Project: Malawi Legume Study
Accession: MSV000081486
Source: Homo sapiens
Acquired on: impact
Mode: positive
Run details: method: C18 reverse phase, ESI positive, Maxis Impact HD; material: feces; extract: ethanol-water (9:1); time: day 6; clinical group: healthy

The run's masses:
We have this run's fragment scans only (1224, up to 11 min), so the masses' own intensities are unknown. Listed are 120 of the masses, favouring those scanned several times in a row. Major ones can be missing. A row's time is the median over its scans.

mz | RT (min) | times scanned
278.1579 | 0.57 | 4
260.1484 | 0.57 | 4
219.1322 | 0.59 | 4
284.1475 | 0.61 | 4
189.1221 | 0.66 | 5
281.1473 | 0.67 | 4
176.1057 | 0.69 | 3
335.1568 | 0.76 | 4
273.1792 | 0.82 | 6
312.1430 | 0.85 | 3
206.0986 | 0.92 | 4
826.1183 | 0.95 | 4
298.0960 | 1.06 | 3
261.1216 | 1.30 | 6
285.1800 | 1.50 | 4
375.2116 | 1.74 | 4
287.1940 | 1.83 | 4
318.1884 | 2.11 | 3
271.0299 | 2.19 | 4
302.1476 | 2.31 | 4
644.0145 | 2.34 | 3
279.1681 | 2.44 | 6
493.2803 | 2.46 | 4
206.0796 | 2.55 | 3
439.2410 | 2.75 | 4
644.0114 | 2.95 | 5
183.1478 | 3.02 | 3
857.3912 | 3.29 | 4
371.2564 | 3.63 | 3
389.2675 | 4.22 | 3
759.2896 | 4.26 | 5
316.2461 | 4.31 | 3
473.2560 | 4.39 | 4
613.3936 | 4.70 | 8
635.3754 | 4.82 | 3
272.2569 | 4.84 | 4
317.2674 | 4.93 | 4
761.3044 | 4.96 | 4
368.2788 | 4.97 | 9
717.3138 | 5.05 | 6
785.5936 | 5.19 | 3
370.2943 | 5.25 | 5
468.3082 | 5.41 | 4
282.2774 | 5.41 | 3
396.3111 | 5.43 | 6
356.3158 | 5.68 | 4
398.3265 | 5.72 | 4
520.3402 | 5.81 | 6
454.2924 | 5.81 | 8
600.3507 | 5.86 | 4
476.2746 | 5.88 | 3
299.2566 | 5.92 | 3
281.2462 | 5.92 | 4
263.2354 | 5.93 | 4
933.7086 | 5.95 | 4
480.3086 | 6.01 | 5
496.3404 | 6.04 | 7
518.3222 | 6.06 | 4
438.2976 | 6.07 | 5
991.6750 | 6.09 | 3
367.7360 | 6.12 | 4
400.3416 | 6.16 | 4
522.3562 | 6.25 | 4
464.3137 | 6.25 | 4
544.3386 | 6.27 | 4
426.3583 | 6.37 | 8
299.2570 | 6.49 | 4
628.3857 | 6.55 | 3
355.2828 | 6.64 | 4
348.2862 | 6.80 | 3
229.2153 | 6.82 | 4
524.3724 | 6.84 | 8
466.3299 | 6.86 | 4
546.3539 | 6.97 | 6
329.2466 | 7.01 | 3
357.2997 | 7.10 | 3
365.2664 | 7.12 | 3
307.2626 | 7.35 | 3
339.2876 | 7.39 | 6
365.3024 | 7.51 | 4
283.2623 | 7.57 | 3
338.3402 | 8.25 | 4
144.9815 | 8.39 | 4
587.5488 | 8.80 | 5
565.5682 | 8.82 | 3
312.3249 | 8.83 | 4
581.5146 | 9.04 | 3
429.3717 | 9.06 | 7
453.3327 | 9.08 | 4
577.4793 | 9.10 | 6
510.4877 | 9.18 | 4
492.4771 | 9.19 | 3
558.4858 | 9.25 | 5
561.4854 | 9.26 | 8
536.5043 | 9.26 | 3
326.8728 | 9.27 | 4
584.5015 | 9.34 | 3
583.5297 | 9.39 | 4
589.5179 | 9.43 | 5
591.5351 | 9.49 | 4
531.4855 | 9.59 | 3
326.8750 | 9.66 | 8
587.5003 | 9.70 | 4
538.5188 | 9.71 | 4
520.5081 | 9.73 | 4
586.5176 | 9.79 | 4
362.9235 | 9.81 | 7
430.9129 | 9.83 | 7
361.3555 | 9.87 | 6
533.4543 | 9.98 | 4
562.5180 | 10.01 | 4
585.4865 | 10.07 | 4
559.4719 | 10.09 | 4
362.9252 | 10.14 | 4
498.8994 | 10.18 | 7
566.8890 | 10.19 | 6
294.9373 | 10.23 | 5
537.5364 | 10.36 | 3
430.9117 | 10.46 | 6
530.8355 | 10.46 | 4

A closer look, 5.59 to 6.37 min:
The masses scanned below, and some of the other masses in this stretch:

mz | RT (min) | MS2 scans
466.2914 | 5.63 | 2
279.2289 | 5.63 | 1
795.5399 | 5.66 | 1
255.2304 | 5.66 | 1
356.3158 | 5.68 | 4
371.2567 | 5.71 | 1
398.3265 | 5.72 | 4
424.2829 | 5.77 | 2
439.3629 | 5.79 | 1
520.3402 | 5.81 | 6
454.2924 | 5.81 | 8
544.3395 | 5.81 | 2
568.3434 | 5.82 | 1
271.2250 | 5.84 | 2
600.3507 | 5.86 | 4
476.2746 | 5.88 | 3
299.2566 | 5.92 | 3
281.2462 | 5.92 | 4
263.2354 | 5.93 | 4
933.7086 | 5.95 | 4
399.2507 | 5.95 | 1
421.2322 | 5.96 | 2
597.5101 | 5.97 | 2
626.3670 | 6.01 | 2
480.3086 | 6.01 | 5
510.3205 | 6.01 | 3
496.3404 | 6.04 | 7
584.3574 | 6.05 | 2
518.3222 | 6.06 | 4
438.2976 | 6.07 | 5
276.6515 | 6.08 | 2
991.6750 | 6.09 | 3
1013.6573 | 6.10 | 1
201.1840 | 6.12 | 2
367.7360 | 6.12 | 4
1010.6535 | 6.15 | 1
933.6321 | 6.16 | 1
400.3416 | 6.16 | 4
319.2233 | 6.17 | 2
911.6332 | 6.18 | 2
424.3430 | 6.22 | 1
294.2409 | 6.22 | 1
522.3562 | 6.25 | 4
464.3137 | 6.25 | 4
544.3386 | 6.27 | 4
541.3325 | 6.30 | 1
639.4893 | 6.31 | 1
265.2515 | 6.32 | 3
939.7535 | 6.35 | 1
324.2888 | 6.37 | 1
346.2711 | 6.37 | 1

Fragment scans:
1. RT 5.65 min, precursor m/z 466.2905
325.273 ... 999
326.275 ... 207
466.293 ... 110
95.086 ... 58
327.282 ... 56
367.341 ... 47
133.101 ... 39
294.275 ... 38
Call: Level 3: LPE 17:1 | C22H44NO7P | [M+H]+.
Peaks:
95.086 = C7H11+
325.273 = C20H37O3+
466.293 = C22H45NO7P+ (precursor)

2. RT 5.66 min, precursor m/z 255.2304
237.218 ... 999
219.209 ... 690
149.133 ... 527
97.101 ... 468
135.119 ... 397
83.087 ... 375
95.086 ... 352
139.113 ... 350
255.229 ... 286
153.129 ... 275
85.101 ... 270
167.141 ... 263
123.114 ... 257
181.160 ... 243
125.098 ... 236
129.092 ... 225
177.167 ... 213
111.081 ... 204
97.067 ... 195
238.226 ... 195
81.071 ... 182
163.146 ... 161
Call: Ion formula C16H31O2+; adduct and structure open. Estimated probability 1.00.
Peaks:
81.071 = C6H9+
83.087 = C6H11+
85.101 = C6H13+
95.086 = C7H11+
97.101 = C7H13+
111.081 = C7H11O+
125.098 = C8H13O+
129.092 = C7H13O2+
139.113 = C9H15O+
167.141 = C11H19O+ loss of C5H12O
181.160 = C12H21O+ loss of C4H10O
219.209 = C16H27+ loss of 2 H2O
237.218 = C16H29O+ loss of H2O
255.229 = C16H31O2+ (precursor)

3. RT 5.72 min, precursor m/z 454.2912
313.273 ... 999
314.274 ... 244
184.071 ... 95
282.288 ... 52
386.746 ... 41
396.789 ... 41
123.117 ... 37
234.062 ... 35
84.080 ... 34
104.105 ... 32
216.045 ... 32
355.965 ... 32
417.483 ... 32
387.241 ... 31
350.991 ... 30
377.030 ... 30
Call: Ion formula C21H45NO7P+; adduct and structure open. Estimated probability 0.94. Class: Glycerophospholipids.
Peaks:
184.071 = C5H15NO4P+
313.273 = C19H37O3+

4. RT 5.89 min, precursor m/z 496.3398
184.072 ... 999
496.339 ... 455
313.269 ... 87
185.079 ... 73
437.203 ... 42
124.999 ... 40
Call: [M+H]+ of LPC 16:0, C24H50NO7P (rule-based lipid annotation).
Peaks:
184.072 = C5H15NO4P+
185.079 = C9H13O4+
496.339 = C24H51NO7P+ (precursor)

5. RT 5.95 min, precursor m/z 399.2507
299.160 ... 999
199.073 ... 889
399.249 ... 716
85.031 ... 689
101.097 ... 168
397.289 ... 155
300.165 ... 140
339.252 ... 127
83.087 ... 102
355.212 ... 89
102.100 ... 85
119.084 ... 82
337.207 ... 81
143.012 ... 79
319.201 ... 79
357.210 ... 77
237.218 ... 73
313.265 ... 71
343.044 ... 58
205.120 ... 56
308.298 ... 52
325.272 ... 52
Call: Likely Tri(butoxyethyl)phosphate, CCCCOCCOP(=O)(OCCOCCCC)OCCOCCCC or a close isomer (C18H39O7P, [M+H]+). Estimated probability 0.89. Class: Organic phosphoric acids and derivatives.
Peaks:
83.087 = C6H11+
101.097 = C6H13O+
119.084 = C9H11+
205.120 = C13H17O2+
299.160 = C12H28O6P+
319.201 = C16H32O4P+
399.249 = C18H40O7P+ (precursor)
Chance of each structure for C18H39O7P [M+H]+:
Tri(butoxyethyl)phosphate, CCCCOCCOP(=O)(OCCOCCCC)OCCOCCCC (60%)
tris[1-(2-methylpropoxy)ethyl] phosphate, CC(C)COC(C)OP(=O)(OC(C)OCC(C)C)OC(C)OCC(C)C (13%)
not listed (27%)

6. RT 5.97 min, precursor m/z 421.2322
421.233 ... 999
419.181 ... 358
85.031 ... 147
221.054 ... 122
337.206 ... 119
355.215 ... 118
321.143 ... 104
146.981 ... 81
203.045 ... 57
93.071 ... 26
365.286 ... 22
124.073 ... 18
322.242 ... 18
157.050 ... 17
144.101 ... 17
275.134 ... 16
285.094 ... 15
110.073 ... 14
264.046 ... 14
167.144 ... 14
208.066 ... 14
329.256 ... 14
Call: Elutes with scan 5, and together they fit one molecule, C18H39O7P, as [M+H]+ there and [M+Na]+ here. That would make the ion C18H39NaO7P+.

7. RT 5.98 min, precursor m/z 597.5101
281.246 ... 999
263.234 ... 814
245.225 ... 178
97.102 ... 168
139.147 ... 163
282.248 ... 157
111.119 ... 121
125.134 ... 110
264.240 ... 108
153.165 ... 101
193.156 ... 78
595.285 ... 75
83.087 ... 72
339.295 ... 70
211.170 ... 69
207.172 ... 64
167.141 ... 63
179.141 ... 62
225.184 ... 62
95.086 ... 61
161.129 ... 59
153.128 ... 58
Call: Ion formula C36H69O6+; adduct and structure open. Estimated probability 0.99. Class: Fatty Acyls.
Peaks:
83.087 = C6H11+
95.086 = C7H11+
97.102 = C7H13+
125.134 = C9H17+
139.147 = C10H19+
153.128 = C10H17O+
153.165 = C11H21+
167.141 = C11H19O+
179.141 = C12H19O+
207.172 = C14H23O+
211.170 = C13H23O2+
225.184 = C14H25O2+
245.225 = C18H29+
263.234 = C18H31O+
281.246 = C18H33O2+

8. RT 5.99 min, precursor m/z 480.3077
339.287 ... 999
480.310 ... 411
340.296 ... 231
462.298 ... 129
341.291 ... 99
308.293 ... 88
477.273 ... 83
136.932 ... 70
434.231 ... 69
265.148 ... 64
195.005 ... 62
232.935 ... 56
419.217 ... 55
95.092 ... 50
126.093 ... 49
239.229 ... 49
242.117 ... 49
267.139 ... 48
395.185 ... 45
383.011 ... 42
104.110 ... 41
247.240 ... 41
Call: LPE 18:1, C23H46NO7P, [M+H]+; lysophosphatidylethanolamine by its class-specific fragments.
Peaks:
126.093 = C7H12NO+
195.005 = C5H8O6P+
247.240 = C18H31+
308.293 = C20H38NO+
339.287 = C21H39O3+
462.298 = C23H45NO6P+ loss of H2O
480.310 = C23H47NO7P+ (precursor)

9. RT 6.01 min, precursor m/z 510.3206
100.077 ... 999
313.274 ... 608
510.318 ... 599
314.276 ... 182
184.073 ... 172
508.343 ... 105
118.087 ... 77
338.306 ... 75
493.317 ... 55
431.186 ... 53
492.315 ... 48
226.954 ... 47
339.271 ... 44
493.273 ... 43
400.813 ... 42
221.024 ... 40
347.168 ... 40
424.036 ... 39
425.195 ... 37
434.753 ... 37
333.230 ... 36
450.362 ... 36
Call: [M+H]+ of C24H48NO8P; a weak lead is CCCCCCCCCCCCCCCC(=O)OCC(O)COP(=O)(O)OCCNC(=O)CC or something close to it. A better scan would help confirm this. Estimated probability 0.61.
Peaks:
100.077 = C5H10NO+
118.087 = C5H12NO2+
184.073 = C5H15NO4P+
313.274 = C19H37O3+
338.306 = C21H40NO2+
510.318 = C24H49NO8P+ (precursor)

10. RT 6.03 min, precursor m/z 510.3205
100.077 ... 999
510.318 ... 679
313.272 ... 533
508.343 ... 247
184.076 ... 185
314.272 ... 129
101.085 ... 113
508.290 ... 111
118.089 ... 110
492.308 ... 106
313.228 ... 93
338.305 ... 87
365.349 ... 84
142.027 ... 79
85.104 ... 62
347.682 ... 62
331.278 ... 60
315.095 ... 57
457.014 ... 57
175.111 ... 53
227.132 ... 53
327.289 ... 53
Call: [M+H]+ of C24H48NO8P; a weak lead is CCCCCCCCCCCCCCCC(=O)OCC(O)COP(=O)(O)OCCNC(=O)CC or something close to it. A better scan would help confirm this. Estimated probability 0.61.
Peaks:
100.077 = C5H10NO+
175.111 = C12H15O+
184.076 = C12H10NO+
313.272 = C19H37O3+
327.289 = C20H39O3+
338.305 = C21H40NO2+
492.308 = C24H47NO7P+ loss of H2O
510.318 = C24H49NO8P+ (precursor)

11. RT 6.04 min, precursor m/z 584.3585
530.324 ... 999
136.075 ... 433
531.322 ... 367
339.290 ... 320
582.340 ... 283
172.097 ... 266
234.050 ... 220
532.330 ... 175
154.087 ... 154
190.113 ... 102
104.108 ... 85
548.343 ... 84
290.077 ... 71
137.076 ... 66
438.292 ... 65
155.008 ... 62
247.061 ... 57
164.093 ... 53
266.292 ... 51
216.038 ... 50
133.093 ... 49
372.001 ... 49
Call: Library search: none. No confident formula. Mass differences fit 3 H2O to 530.324. Fragments with one fitting formula: 104.108 C5H14NO+.

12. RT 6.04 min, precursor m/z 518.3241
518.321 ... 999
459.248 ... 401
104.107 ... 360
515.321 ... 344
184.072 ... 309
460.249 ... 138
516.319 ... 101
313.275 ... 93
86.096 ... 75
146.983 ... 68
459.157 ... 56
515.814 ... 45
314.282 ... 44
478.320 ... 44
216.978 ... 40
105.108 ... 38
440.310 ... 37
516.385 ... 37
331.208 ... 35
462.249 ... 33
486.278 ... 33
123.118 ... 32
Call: Appears at about the same time as scan 4, and together they fit one molecule, C24H50NO7P, as [M+H]+ there and [M+Na]+ here. A weak lead: LPC 16:0, C24H50NO7P, [M+Na]+. A better scan would help confirm this. Estimated probability 0.69.
Peaks:
86.096 = C5H12N+
104.107 = C5H14NO+
123.118 = C9H15+
313.275 = C19H37O3+
440.310 = C21H47NO6P+ loss of C3H3NaO
459.248 = C21H41NaO7P+ loss of C3H9N

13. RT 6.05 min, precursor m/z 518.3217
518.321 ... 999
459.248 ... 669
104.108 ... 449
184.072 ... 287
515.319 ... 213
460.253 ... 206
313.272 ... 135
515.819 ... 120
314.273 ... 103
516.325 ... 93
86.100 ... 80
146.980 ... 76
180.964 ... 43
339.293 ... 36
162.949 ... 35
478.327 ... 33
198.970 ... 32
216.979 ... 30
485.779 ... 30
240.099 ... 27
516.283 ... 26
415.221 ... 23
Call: Comes out with scan 4, and the two masses fit one molecule, C24H50NO7P, as [M+H]+ there and [M+Na]+ here. That would make the ion C24H50NNaO7P+.
Peaks:
104.108 = C5H14NO+
146.980 = C2H5NaO4P+
313.272 = C19H37O3+
459.248 = C21H41NaO7P+ loss of C3H9N
518.321 = C24H50NNaO7P+ (precursor)

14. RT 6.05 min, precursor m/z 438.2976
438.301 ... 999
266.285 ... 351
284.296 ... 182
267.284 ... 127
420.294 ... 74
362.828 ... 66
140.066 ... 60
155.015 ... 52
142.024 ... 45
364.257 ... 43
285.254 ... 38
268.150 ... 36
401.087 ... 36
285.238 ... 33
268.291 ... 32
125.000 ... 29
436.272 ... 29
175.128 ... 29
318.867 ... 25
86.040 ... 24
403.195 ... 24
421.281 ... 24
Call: Ion C21H45NO6P+, likely [M+H]+ of C21H44NO6P; structure open. Estimated probability 0.73.
Peaks:
125.000 = C2H6O4P+
266.285 = C18H36N+
284.296 = C18H38NO+
364.257 = C18H39NO4P+ loss of C3H6O2
438.301 = C21H45NO6P+ (precursor)

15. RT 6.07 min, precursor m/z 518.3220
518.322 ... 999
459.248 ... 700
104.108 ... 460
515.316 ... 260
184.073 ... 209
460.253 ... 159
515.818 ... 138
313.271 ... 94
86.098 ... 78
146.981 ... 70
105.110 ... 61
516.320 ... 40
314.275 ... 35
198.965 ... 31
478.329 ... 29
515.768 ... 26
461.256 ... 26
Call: Elutes with scan 4, and together they fit one molecule, C24H50NO7P, as [M+H]+ there and [M+Na]+ here. A weak lead: LPC 16:0, C24H50NO7P, [M+Na]+. Estimated probability 0.67.
Peaks:
86.098 = C5H12N+
104.108 = C5H14NO+
146.981 = C2H5NaO4P+
313.271 = C19H37O3+
459.248 = C21H41NaO7P+ loss of C3H9N
518.322 = C24H50NNaO7P+ (precursor)

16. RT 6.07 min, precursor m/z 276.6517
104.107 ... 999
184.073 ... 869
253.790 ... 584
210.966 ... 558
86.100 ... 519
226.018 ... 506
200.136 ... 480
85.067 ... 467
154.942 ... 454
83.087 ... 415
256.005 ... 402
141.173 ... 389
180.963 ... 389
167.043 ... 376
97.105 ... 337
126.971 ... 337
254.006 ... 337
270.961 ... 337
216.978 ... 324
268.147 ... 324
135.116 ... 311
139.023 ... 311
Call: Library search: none. No confident formula.

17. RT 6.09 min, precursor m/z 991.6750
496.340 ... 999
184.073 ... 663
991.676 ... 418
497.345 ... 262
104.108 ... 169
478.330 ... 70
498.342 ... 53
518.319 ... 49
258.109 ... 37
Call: Appears at about the same time as scan 4, and the two masses fit one molecule, C24H50NO7P, as [M+H]+ there and [2M+H]+ here. So this ion is probably C48H101N2O14P2+.
Peaks:
104.108 = C5H14NO+
184.073 = C5H15NO4P+
991.676 = C48H101N2O14P2+ (precursor)

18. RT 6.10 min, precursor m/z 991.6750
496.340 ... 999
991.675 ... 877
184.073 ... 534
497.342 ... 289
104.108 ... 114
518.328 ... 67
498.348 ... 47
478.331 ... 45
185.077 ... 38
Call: This mass peaks at the same time as that of scan 4, and together they fit one molecule, C24H50NO7P, as [M+H]+ there and [2M+H]+ here. So this ion is probably C48H101N2O14P2+.
Peaks:
104.108 = C5H14NO+
184.073 = C5H15NO4P+
991.675 = C48H101N2O14P2+ (precursor)

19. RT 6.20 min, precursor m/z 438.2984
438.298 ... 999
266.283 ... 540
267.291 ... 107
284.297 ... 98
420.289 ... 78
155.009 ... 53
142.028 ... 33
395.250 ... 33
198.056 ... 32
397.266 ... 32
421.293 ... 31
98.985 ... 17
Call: C21H44NO6P, [M+H]+: LPE O-16:1 or an isomer (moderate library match). Class: ether lysophosphatidylethanolamine.
Peaks:
98.985 = H4O4P+
155.009 = C3H8O5P+
266.283 = C18H36N+
284.297 = C18H38NO+
420.289 = C21H43NO5P+ loss of H2O
438.298 = C21H45NO6P+ (precursor)

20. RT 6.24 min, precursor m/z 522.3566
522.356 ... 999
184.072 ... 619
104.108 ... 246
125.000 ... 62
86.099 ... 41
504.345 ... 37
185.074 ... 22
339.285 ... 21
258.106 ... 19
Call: Ion formula C26H53NO7P+; adduct and structure open. Estimated probability 1.00. Class: Glycerophospholipids.
Peaks:
104.108 = C5H14NO+
125.000 = C2H6O4P+
184.072 = C5H15NO4P+
504.345 = C26H51NO6P+ loss of H2O
522.356 = C26H53NO7P+ (precursor)

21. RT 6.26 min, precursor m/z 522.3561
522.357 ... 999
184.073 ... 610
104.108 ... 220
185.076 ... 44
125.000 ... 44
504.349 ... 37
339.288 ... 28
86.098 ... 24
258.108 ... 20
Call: Fragments are those of a lysophosphatidylcholine. Mass fits LPC 18:1, C26H52NO7P, as [M+H]+.
Peaks:
104.108 = C5H14NO+
125.000 = C2H6O4P+
184.073 = C5H15NO4P+
339.288 = C21H39O3+
504.349 = C26H51NO6P+ loss of H2O
522.357 = C26H53NO7P+ (precursor)

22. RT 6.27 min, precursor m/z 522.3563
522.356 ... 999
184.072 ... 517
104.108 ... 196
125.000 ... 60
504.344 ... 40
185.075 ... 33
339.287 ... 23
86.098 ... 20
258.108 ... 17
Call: Lipid LPC 18:1 (C26H52NO7P, [M+H]+), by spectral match. Double-bond position and branching are not determined. (lysophosphatidylcholine).
Peaks:
104.108 = C5H14NO+
125.000 = C2H6O4P+
184.072 = C5H15NO4P+
258.108 = C8H21NO6P+
339.287 = C21H39O3+
504.344 = C26H51NO6P+ loss of H2O
522.356 = C26H53NO7P+ (precursor)

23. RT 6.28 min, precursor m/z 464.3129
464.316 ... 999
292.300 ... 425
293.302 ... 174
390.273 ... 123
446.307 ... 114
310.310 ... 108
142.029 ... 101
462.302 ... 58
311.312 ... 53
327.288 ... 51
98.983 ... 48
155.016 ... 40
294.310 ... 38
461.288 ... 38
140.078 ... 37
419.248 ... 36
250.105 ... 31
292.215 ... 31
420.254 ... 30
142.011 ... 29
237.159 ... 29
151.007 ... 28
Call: Ion formula C23H47NO6P+; adduct and structure open. Estimated probability 0.91. Class: Glycerophospholipids.
Peaks:
98.983 = H4O4P+
237.159 = C11H26O3P+
292.300 = C20H38N+
310.310 = C20H40NO+
327.288 = C20H39O3+
390.273 = C20H41NO4P+ loss of C3H6O2
420.254 = C20H39NO6P+ loss of C3H8
446.307 = C23H45NO5P+ loss of H2O
464.316 = C23H47NO6P+ (precursor)

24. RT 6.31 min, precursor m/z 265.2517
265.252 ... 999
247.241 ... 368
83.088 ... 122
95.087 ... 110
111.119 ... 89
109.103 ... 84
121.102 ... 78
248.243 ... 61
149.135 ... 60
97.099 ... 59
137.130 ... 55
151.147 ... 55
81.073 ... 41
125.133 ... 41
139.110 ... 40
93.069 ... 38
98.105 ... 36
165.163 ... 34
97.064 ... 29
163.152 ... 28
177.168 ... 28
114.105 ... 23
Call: Ion formula C18H33O+; adduct and structure open. Estimated probability 1.00.
Peaks:
93.069 = C7H9+
97.064 = C6H9O+
97.099 = C7H13+
121.102 = C9H13+
125.133 = C9H17+
139.110 = C9H15O+
151.147 = C11H19+
165.163 = C12H21+
247.241 = C18H31+ loss of H2O
265.252 = C18H33O+ (precursor)

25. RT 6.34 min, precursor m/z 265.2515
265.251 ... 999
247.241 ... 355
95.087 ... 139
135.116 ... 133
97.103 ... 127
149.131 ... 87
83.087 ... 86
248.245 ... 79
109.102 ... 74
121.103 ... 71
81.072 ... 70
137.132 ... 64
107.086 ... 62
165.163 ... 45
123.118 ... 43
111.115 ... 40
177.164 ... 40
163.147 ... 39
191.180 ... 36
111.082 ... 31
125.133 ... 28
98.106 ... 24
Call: Ion formula C18H33O+; adduct and structure open. Estimated probability 1.00. Class: Fatty Acyls.
Peaks:
81.072 = C6H9+
95.087 = C7H11+
97.103 = C7H13+
107.086 = C8H11+
109.102 = C8H13+
111.115 = C8H15+
121.103 = C9H13+
123.118 = C9H15+
125.133 = C9H17+
135.116 = C10H15+
137.132 = C10H17+
149.131 = C11H17+
163.147 = C12H19+
165.163 = C12H21+
177.164 = C13H21+ loss of C5H12O
191.180 = C14H23+ loss of C4H10O
247.241 = C18H31+ loss of H2O
265.251 = C18H33O+ (precursor)

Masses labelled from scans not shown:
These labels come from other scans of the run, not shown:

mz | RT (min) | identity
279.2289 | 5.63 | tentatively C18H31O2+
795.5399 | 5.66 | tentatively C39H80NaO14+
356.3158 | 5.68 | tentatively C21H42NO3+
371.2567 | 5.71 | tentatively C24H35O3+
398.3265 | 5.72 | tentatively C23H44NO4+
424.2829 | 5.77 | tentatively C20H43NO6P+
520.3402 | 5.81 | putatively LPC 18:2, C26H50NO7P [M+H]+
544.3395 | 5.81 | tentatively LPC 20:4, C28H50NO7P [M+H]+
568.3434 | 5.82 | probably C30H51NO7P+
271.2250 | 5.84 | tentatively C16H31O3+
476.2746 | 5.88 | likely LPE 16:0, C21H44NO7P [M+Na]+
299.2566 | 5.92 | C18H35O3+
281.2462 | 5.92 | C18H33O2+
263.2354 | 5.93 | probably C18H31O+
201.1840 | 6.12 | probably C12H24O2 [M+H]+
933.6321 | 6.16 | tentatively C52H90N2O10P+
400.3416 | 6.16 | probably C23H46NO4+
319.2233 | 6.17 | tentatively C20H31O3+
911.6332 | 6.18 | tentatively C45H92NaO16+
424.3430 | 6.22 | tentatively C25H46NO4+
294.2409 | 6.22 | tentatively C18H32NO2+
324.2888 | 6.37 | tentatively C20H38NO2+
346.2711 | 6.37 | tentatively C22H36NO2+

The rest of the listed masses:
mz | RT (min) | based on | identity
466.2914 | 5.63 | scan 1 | LPE 17:1, C22H44NO7P [M+H]+
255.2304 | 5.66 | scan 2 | C16H31O2+
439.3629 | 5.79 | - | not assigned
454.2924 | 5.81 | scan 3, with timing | probably [M+H]+ of the molecule that gives 476.2746 (likely LPE 16:0)
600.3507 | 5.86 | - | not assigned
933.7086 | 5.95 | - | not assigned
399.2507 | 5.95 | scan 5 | likely Tri(butoxyethyl)phosphate or an isomer, C18H39O7P [M+H]+, usually a lab contaminant
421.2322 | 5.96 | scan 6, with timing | probably [M+Na]+ of the molecule that gives 399.2507 (likely Tri(butoxyethyl)phosphate or an isomer), usually a lab contaminant
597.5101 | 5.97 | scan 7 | C36H69O6+
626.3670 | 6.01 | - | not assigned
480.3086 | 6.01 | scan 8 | LPE 18:1, C23H46NO7P [M+H]+
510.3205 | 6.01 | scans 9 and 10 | tentatively CCCCCCCCCCCCCCCC(=O)OCC(O)COP(=O)(O)OCCNC(=O)CC or an isomer, C24H48NO8P [M+H]+
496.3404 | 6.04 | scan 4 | LPC 16:0, C24H50NO7P [M+H]+
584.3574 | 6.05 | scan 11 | not assigned
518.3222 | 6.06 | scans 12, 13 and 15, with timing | probably [M+Na]+ of the molecule that gives 496.3404 (LPC 16:0)
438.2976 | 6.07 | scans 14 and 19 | tentatively LPE O-16:1 or an isomer, C21H44NO6P [M+H]+
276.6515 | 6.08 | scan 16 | not assigned
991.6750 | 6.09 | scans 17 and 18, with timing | probably [2M+H]+ of the molecule that gives 496.3404 (LPC 16:0)
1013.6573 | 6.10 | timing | probably [2M+Na]+ of the molecule that gives 496.3404 (LPC 16:0)
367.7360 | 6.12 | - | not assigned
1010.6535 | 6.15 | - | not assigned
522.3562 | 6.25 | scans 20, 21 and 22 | LPC 18:1, C26H52NO7P [M+H]+
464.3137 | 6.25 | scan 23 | C23H47NO6P+
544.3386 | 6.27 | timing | probably [M+Na]+ of the molecule that gives 522.3562 (LPC 18:1)
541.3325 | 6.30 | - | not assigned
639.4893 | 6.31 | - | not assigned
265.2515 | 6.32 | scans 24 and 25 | C18H33O+
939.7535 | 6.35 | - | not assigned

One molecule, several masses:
- At 5.88 min, 2 masses probably come from one molecule, likely LPE 16:0 (C21H44NO7P): 476.2746 [M+Na]+ and 454.2924 [M+H]+.
- At 5.95 min, 2 masses probably come from one molecule, likely Tri(butoxyethyl)phosphate or an isomer (C18H39O7P), usually a lab contaminant: 399.2507 [M+H]+ and 421.2322 [M+Na]+.
- At 6.04 min, 4 masses probably come from one molecule, LPC 16:0 (C24H50NO7P): 496.3404 [M+H]+, 518.3222 [M+Na]+, 991.6750 [2M+H]+ and 1013.6573 [2M+Na]+.
- At 6.25 min, 2 masses probably come from one molecule, LPC 18:1 (C26H52NO7P): 522.3562 [M+H]+ and 544.3386 [M+Na]+.